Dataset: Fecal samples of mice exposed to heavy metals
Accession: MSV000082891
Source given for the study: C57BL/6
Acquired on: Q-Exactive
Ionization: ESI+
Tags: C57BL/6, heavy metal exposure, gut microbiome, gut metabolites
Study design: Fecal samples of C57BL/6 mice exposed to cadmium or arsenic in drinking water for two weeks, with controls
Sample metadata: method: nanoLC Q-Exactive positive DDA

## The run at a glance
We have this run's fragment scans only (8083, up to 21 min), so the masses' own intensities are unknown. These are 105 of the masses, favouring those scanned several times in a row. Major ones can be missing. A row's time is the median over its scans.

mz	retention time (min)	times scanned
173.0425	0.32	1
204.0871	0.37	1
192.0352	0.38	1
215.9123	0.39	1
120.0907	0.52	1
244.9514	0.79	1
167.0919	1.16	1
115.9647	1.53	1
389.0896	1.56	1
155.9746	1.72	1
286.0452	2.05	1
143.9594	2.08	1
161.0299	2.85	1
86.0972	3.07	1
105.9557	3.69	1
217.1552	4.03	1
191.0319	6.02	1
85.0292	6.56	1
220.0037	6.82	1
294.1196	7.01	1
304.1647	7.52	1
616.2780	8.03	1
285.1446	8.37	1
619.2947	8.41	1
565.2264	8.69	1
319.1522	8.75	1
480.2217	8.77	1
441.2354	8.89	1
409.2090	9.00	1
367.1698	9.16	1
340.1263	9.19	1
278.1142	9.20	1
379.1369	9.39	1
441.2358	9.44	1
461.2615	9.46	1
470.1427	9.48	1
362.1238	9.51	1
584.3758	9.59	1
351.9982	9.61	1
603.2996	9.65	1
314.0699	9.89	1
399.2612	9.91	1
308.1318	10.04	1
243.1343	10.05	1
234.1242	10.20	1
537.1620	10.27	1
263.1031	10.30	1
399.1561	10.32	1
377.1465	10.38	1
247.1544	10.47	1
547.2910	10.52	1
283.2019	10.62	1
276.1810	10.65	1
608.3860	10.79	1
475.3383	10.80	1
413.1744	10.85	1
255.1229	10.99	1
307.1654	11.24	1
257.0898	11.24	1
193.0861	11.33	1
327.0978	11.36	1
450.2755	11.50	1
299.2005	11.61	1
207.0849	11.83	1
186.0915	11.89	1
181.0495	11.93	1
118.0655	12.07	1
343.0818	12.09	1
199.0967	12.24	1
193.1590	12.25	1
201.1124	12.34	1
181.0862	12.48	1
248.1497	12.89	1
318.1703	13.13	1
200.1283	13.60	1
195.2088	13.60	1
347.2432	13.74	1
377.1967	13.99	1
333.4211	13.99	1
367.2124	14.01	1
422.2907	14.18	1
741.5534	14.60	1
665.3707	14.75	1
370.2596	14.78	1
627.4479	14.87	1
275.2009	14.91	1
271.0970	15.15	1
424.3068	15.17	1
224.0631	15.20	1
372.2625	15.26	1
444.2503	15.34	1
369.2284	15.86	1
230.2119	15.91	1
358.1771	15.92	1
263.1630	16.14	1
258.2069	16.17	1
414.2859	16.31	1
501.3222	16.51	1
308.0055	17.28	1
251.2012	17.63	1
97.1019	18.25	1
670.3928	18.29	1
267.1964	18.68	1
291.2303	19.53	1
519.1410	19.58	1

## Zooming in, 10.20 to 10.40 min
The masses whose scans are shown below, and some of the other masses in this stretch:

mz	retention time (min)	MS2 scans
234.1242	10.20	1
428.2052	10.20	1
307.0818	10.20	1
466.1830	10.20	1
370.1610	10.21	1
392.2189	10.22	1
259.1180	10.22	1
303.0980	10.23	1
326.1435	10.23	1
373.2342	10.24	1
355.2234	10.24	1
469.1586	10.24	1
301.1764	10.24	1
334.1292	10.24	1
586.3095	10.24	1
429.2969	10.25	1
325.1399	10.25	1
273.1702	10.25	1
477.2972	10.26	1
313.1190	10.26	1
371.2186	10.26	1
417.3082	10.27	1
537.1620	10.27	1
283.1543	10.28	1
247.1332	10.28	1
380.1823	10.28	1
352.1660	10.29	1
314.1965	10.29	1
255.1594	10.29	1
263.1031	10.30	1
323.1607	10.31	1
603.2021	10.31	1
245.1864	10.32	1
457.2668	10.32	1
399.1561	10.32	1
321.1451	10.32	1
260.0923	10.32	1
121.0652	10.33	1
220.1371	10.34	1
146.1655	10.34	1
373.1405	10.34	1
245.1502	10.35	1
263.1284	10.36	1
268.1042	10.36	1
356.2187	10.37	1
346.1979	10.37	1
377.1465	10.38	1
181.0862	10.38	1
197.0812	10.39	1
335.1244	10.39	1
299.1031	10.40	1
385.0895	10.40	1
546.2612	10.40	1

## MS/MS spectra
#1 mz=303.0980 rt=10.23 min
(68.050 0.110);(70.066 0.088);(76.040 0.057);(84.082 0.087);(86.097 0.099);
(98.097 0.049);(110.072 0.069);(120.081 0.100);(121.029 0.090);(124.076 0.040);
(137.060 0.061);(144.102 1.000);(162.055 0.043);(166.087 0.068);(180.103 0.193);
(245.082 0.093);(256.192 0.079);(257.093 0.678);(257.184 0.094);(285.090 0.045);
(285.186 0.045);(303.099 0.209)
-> Likely formula C15H14N2O5 ([M+H]+, ion C15H15N2O5+).

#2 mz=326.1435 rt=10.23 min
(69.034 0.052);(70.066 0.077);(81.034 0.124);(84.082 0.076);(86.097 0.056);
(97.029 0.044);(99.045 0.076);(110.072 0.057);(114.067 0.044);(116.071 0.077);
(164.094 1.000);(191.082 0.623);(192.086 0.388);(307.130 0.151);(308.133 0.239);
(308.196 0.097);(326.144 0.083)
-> Mass differences fit H2O to 308.133. Small ions: 116.071 C5H10NO2+, 110.072 C5H8N3+, 99.045 C5H7O2+, 86.097 C5H12N+, 84.082 C5H10N+, 81.034 C5H5O+, 70.066 C4H8N+, 69.034 C4H5O+. No formula scored well. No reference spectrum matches.

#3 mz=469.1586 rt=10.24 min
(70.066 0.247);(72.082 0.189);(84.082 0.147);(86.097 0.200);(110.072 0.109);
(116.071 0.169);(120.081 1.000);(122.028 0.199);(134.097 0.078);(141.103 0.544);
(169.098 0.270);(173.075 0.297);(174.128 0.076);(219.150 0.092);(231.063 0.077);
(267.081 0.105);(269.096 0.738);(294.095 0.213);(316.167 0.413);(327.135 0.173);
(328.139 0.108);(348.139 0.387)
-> Likely formula C20H28N4O5S2 ([M+H]+, ion C20H29N4O5S2+).
Candidates for C20H28N4O5S2 [M+H]+, with the chance of each:
- CC(C)C1NC(=O)C(N)CSSCC(C(=O)O)NC(=O)C(Cc2ccccc2)NC1=O (in silico) (0.13)
- other (0.87)
Peak assignments:
- 348.139: C17H22N3O3S+
- 327.135: C18H19N2O4+
- 316.167: C17H22N3O3+
- 269.096: C12H17N2O3S+
- 267.081: C12H15N2O3S+
- 231.063: C9H15N2OS2+
- 219.150: C13H19N2O+
- 174.128: C12H16N+
- 173.075: C7H13N2OS+
- 169.098: C8H13N2O2+
- 141.103: C7H13N2O+
- 134.097: C9H12N+
- 122.028: C3H8NO2S+
- 120.081: C8H10N+
- 116.071: C5H10NO2+
- 110.072: C5H8N3+
- 86.097: C5H12N+
- 84.082: C5H10N+
- 72.082: C4H10N+
- 70.066: C4H8N+

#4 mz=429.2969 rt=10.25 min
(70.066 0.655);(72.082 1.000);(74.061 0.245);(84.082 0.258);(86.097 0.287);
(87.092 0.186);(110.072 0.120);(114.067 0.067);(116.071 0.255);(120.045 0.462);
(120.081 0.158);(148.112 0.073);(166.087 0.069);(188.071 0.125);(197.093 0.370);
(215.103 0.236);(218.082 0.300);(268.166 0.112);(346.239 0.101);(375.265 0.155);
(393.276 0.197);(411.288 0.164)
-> Likely formula C22H40N2O6 ([M+H]+, ion C22H41N2O6+).
Peak assignments:
- 411.288: C22H39N2O5+ (loss of H2O)
- 393.276: C22H37N2O4+ (loss of 2 H2O)
- 375.265: C22H35N2O3+ (loss of 3 H2O)
- 346.239: C21H32NO3+
- 218.082: C12H12NO3+
- 215.103: C9H15N2O4+
- 197.093: C9H13N2O3+
- 188.071: C11H10NO2+
- 166.087: C9H12NO2+
- 148.112: C10H14N+
- 120.081: C8H10N+
- 120.045: C7H6NO+
- 116.071: C5H10NO2+
- 87.092: C4H11N2+
- 86.097: C5H12N+
- 84.082: C5H10N+
- 74.061: C3H8NO+
- 72.082: C4H10N+
- 70.066: C4H8N+

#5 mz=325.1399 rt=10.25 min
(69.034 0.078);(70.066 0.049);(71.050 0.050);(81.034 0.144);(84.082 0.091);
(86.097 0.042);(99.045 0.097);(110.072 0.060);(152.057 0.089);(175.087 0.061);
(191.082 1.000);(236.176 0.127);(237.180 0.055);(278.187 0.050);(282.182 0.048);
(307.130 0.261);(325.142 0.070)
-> Likely Quinoxalinedione + 2Methyl +, Cc1cc2[nH]c(=O)c(=O)n(CC(O)C(O)C(O)CO)c2cc1C or a close isomer (C15H20N2O6, [M+H]+).
Candidates for C15H20N2O6 [M+H]+, with the chance of each:
- Quinoxalinedione + 2Methyl +, Cc1cc2[nH]c(=O)c(=O)n(CC(O)C(O)C(O)CO)c2cc1C (0.35)
- other (0.65)
Peak assignments:
- 325.142: C15H21N2O6+ (precursor)
- 307.130: C15H19N2O5+ (loss of H2O)
- 191.082: C10H11N2O2+
- 175.087: C10H11N2O+
- 99.045: C5H7O2+
- 86.097: C5H12N+
- 84.082: C5H10N+
- 81.034: C5H5O+
- 71.050: C4H7O+
- 70.066: C4H8N+
- 69.034: C4H5O+

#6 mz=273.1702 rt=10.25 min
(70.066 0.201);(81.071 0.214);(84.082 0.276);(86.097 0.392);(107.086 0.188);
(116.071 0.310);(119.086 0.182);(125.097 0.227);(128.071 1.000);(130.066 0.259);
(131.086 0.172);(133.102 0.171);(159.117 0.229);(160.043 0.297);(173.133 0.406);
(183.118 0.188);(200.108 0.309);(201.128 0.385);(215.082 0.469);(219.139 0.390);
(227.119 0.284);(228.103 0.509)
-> Mass differences fit 3 H2O to 219.139. Small ions: 130.066 C9H8N+, 125.097 C8H13O+, 107.086 C8H11+, 86.097 C5H12N+, 84.082 C5H10N+, 81.071 C6H9+, 70.066 C4H8N+. No formula scored well. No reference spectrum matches.

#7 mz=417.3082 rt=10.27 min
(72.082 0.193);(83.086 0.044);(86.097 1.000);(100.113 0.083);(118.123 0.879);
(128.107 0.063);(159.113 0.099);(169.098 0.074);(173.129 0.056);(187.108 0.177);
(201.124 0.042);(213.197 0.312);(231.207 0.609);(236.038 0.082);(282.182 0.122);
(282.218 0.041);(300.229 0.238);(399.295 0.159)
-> Likely formula C20H40N4O5 ([M+H]+, ion C20H41N4O5+).
Peak assignments:
- 300.229: C15H30N3O3+
- 231.207: C12H27N2O2+
- 213.197: C12H25N2O+
- 201.124: C9H17N2O3+
- 187.108: C8H15N2O3+
- 173.129: C8H17N2O2+
- 169.098: C8H13N2O2+
- 159.113: C7H15N2O2+
- 128.107: C7H14NO+
- 118.123: C6H16NO+
- 100.113: C6H14N+
- 86.097: C5H12N+
- 83.086: C6H11+
- 72.082: C4H10N+

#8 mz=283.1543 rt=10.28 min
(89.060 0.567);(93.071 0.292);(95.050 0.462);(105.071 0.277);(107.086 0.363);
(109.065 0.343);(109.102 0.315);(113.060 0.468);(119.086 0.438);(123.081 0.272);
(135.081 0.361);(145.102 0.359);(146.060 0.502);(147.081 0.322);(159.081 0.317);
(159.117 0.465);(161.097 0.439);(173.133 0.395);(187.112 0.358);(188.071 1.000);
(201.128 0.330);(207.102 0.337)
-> Likely formula C15H22O5 ([M+H]+, ion C15H23O5+).
Candidates for C15H22O5 [M+H]+, with the chance of each:
- artemisinin, CC1CCC2C(C)C(=O)OC3OC4(C)CCC1C32OO4 (0.16)
- CC(C=CC1(O)C2(C)COC1(C)CC(O)C2)=CC(=O)O (0.08)
- other (0.76)
Peak assignments:
- 207.102: C12H15O3+ (loss of C3H8O2)
- 201.128: C14H17O+
- 187.112: C13H15O+
- 173.133: C13H17+
- 161.097: C11H13O+
- 159.117: C12H15+
- 147.081: C10H11O+
- 145.102: C11H13+
- 135.081: C9H11O+
- 123.081: C8H11O+
- 119.086: C9H11+
- 113.060: C6H9O2+
- 109.102: C8H13+
- 109.065: C7H9O+
- 107.086: C8H11+
- 105.071: C8H9+
- 95.050: C6H7O+
- 93.071: C7H9+
- 89.060: C4H9O2+

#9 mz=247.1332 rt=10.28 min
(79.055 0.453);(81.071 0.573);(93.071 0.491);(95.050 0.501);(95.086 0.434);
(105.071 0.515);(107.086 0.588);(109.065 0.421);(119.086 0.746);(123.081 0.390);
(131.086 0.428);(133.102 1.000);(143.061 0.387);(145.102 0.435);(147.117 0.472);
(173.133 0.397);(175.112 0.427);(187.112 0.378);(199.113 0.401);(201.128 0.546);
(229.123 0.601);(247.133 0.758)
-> Mass differences fit H2O to 229.123, CH2O2 to 201.128, C2H4O2 to 187.112, C2H2O3 to 173.133. Small ions: 173.133 C13H17+, 147.117 C11H15+, 145.102 C11H13+, 133.102 C10H13+, 131.086 C10H11+, 123.081 C8H11O+, 119.086 C9H11+, 109.065 C7H9O+, 107.086 C8H11+, 105.071 C8H9+, 95.086 C7H11+, 95.050 C6H7O+, 93.071 C7H9+, 81.071 C6H9+, 79.055 C6H7+. No formula scored well. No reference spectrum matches.

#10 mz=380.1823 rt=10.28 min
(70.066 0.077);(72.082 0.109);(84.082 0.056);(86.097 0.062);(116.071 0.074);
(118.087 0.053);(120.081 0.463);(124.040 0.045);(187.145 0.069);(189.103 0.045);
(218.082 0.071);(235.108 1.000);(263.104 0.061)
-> [M+H]+ of C18H25N3O6; a weak lead is Asp-Phe-Val, CC(C)C(NC(=O)C(Cc1ccccc1)NC(=O)C(N)CC(=O)O)C(=O)O or something close to it.
Peak assignments:
- 263.104: C13H15N2O4+
- 235.108: C12H15N2O3+
- 218.082: C12H12NO3+
- 189.103: C11H13N2O+
- 187.145: C9H19N2O2+
- 124.040: C6H6NO2+
- 120.081: C8H10N+
- 118.087: C5H12NO2+
- 116.071: C5H10NO2+
- 86.097: C5H12N+
- 84.082: C5H10N+
- 72.082: C4H10N+
- 70.066: C4H8N+

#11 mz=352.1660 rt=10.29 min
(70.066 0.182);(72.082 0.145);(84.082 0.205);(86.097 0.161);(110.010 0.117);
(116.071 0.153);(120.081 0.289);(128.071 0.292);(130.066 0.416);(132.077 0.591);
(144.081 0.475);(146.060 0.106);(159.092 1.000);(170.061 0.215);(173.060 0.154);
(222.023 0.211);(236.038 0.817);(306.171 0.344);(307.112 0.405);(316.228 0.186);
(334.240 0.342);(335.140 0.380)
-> Likely Trp-Phe, NC(Cc1c[nH]c2ccccc12)C(=O)NC(Cc1ccccc1)C(=O)O or a close isomer (C20H21N3O3, [M+H]+).
Candidates for C20H21N3O3 [M+H]+, with the chance of each:
- Trp-Phe, NC(Cc1c[nH]c2ccccc12)C(=O)NC(Cc1ccccc1)C(=O)O (0.24)
- H-phe-trp-oh, NC(Cc1ccccc1)C(=O)NC(Cc1c[nH]c2ccccc12)C(=O)O (0.06)
- other (0.70)
Peak assignments:
- 335.140: C20H19N2O3+ (loss of NH3)
- 173.060: C11H9O2+
- 170.061: C11H8NO+
- 159.092: C10H11N2+
- 146.060: C9H8NO+
- 144.081: C10H10N+
- 132.077: C4H10N3O2+
- 130.066: C9H8N+
- 128.071: C6H10NO2+
- 120.081: C8H10N+
- 116.071: C5H10NO2+
- 86.097: C5H12N+
- 84.082: C5H10N+
- 72.082: C4H10N+
- 70.066: C4H8N+

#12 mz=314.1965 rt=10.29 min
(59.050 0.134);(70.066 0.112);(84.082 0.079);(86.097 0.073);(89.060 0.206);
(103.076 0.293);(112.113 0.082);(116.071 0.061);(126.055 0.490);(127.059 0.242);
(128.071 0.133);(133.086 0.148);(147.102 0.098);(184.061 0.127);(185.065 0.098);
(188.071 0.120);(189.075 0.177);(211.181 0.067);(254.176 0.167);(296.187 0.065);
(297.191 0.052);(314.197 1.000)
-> Ion formula probably C16H28NO5+. The call may need more than this one scan.
Peak assignments:
- 314.197: C16H28NO5+ (precursor)
- 296.187: C16H26NO4+ (loss of H2O)
- 254.176: C14H24NO3+ (loss of C2H4O2)
- 184.061: C8H10NO4+
- 147.102: C7H15O3+
- 133.086: C6H13O3+
- 103.076: C5H11O2+
- 89.060: C4H9O2+
- 59.050: C3H7O+

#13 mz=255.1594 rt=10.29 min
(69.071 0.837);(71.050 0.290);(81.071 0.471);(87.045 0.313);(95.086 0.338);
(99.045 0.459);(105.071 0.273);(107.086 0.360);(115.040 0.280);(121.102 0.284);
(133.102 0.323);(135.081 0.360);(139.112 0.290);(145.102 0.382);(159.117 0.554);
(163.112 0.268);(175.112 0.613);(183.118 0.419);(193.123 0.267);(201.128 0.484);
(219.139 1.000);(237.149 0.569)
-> Mass differences fit H2O to 237.149, 2 H2O to 219.139, 3 H2O to 201.128. Small ions: 135.081 C9H11O+, 133.102 C10H13+, 121.102 C9H13+, 115.040 C5H7O3+, 107.086 C8H11+, 105.071 C8H9+, 99.045 C5H7O2+, 95.086 C7H11+, 87.045 C4H7O2+, 81.071 C6H9+, 71.050 C4H7O+, 69.071 C5H9+. No formula scored well. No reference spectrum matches.

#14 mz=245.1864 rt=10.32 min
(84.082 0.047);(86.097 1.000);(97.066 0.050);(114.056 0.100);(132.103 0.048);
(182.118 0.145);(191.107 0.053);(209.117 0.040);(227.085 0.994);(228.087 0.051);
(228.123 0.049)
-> Ion formula probably C12H25N2O3+.
Peak assignments:
- 182.118: C10H16NO2+
- 132.103: C6H14NO2+
- 114.056: C5H8NO2+
- 97.066: C6H9O+
- 86.097: C5H12N+
- 84.082: C5H10N+

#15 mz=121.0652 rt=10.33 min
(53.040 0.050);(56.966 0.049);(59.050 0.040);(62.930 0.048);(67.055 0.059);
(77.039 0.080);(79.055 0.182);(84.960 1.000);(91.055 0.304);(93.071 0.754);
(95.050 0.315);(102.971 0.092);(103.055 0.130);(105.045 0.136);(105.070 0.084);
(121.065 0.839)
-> Composition C8H9O+; not identified further.
Peak assignments:
- 121.065: C8H9O+ (precursor)
- 103.055: C8H7+ (loss of H2O)
- 95.050: C6H7O+ (loss of C2H2)
- 93.071: C7H9+ (loss of CO)
- 91.055: C7H7+ (loss of CH2O)
- 79.055: C6H7+ (loss of C2H2O)
- 77.039: C6H5+ (loss of C2H4O)
- 67.055: C5H7+ (loss of C3H2O)
- 53.040: C4H5+ (loss of C4H4O)

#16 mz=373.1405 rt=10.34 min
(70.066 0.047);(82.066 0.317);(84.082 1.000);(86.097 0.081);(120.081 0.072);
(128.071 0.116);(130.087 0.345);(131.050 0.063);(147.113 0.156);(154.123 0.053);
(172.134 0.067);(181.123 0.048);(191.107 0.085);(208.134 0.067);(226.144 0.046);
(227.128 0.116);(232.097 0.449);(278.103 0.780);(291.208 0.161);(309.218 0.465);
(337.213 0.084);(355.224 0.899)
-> Small ions: 154.123 C9H16NO+, 147.113 C6H15N2O2+, 130.087 C6H12NO2+, 128.071 C6H10NO2+, 120.081 C8H10N+, 86.097 C5H12N+, 84.082 C5H10N+, 82.066 C5H8N+. No formula scored well. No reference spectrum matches.

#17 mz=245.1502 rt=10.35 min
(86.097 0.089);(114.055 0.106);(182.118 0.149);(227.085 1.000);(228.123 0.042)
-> Ion formula probably C11H21N2O4+. Another ion of the same compound would help confirm this. Some main peaks are unassigned, so the spectrum may be mixed.

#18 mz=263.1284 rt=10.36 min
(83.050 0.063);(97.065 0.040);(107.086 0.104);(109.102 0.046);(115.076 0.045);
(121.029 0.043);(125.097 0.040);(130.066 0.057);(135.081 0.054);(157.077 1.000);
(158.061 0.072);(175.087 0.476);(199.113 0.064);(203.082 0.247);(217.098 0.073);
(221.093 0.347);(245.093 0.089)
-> Composition C15H19O4+; not identified further. A better scan would help confirm this. Some main peaks are unassigned, so the spectrum may be mixed.

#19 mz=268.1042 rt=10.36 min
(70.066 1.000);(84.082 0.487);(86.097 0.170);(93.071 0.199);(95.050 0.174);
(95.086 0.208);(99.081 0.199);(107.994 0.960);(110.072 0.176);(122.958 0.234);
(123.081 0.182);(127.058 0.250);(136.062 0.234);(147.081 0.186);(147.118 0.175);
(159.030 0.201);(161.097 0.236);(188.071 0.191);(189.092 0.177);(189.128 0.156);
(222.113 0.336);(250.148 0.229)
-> Ion formula probably C10H14N5O4+. The call may need more than this one scan.
Candidates for C10H13N5O4 [M+H]+, with the chance of each:
- Adenosine, Nc1ncnc2c1ncn2C1OC(CO)C(O)C1O (0.33)
- other (0.67)
Peak assignments:
- 188.071: C9H8N4O+•
- 136.062: C5H6N5+
- 110.072: C5H8N3+
- 99.081: C6H11O+
- 95.086: C7H11+
- 95.050: C6H7O+
- 93.071: C7H9+
- 84.082: C5H10N+
- 70.066: C4H8N+

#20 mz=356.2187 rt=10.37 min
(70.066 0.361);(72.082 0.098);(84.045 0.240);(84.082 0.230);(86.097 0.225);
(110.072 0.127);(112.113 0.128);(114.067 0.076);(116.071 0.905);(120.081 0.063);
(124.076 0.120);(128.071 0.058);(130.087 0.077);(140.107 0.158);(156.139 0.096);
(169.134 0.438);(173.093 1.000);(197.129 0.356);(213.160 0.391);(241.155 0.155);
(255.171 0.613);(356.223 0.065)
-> Ion formula probably C17H30N3O5+.
Peak assignments:
- 356.223: C17H30N3O5+ (precursor)
- 255.171: C13H23N2O3+
- 241.155: C12H21N2O3+
- 213.160: C11H21N2O2+
- 197.129: C10H17N2O2+
- 173.093: C7H13N2O3+
- 169.134: C9H17N2O+
- 156.139: C9H18NO+
- 140.107: C8H14NO+
- 130.087: C6H12NO2+
- 128.071: C6H10NO2+
- 124.076: C7H10NO+
- 120.081: C8H10N+
- 116.071: C5H10NO2+
- 114.067: C4H8N3O+
- 112.113: C7H14N+
- 110.072: C5H8N3+
- 86.097: C5H12N+
- 84.082: C5H10N+
- 84.045: C4H6NO+
- 72.082: C4H10N+
- 70.066: C4H8N+

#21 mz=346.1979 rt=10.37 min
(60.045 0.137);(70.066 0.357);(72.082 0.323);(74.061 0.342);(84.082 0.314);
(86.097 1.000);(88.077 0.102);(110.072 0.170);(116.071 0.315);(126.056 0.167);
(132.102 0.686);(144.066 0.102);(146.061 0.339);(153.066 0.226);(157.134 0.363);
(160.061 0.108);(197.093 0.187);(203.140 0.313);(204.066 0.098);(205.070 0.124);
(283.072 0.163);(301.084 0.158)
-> Likely formula C15H27N3O6 ([M+H]+, ion C15H28N3O6+).
Peak assignments:
- 203.140: C9H19N2O3+
- 197.093: C9H13N2O3+
- 160.061: C6H10NO4+
- 157.134: C8H17N2O+
- 153.066: C7H9N2O2+
- 146.061: C9H8NO+
- 144.066: C6H10NO3+
- 132.102: C6H14NO2+
- 126.056: C6H8NO2+
- 116.071: C5H10NO2+
- 110.072: C5H8N3+
- 88.077: C4H10NO+
- 86.097: C5H12N+
- 84.082: C5H10N+
- 74.061: C3H8NO+
- 72.082: C4H10N+
- 70.066: C4H8N+
- 60.045: C2H6NO+

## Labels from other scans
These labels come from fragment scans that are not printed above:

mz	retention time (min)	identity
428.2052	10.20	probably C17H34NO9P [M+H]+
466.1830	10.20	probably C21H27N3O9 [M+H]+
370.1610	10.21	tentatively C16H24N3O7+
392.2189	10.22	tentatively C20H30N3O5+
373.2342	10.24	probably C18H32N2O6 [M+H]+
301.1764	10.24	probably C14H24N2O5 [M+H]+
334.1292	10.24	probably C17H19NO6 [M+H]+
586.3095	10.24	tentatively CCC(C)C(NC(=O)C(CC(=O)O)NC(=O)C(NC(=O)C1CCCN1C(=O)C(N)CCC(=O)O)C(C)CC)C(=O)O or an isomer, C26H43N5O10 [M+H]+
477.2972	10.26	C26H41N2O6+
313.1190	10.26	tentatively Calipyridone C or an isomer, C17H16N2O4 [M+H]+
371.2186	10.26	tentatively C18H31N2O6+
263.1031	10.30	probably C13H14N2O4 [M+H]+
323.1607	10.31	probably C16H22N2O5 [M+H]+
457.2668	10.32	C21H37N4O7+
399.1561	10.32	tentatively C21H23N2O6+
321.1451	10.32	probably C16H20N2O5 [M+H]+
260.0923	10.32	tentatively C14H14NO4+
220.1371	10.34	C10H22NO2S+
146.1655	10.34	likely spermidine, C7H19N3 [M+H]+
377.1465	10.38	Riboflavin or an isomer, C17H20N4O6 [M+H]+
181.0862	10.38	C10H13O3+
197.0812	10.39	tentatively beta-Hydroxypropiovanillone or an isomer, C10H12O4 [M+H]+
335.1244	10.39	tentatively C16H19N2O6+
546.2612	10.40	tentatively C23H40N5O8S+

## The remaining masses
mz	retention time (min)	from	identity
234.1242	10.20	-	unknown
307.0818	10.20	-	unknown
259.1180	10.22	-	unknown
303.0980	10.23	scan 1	probably C15H14N2O5 [M+H]+
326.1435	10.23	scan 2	unknown
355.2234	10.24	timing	probably [M+H-H2O]+ of the molecule that gives 373.2342 (C18H32N2O6)
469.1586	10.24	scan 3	probably C20H28N4O5S2 [M+H]+
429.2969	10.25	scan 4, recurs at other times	probably C22H40N2O6 [M+H]+ (perhaps background, or a peak's tail)
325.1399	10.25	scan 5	likely Quinoxalinedione + 2Methyl + or an isomer, C15H20N2O6 [M+H]+
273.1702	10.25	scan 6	unknown
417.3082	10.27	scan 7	probably C20H40N4O5 [M+H]+
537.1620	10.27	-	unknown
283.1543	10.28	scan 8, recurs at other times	probably C15H22O5 [M+H]+ (perhaps background, or a peak's tail)
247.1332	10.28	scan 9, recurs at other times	unknown (perhaps background, or a peak's tail)
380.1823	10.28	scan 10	tentatively Asp-Phe-Val or an isomer, C18H25N3O6 [M+H]+
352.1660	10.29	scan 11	likely Trp-Phe or an isomer, C20H21N3O3 [M+H]+
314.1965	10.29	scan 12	tentatively C16H28NO5+
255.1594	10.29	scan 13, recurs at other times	unknown (perhaps background, or a peak's tail)
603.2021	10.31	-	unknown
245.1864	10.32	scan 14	tentatively C12H25N2O3+
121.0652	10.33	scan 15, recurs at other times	C8H9O+ (perhaps background, or a peak's tail)
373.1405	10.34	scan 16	unknown
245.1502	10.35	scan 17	tentatively C11H21N2O4+ (the spectrum may be mixed)
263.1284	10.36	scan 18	probably C15H19O4+ (the spectrum may be mixed)
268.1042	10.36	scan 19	tentatively C10H14N5O4+
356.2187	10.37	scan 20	tentatively C17H30N3O5+
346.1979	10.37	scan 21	probably C15H27N3O6 [M+H]+
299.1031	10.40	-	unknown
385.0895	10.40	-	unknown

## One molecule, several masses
- At 10.24 min, 2 masses probably come from one molecule, C18H32N2O6: 373.2342 [M+H]+ and 355.2234 [M+H-H2O]+.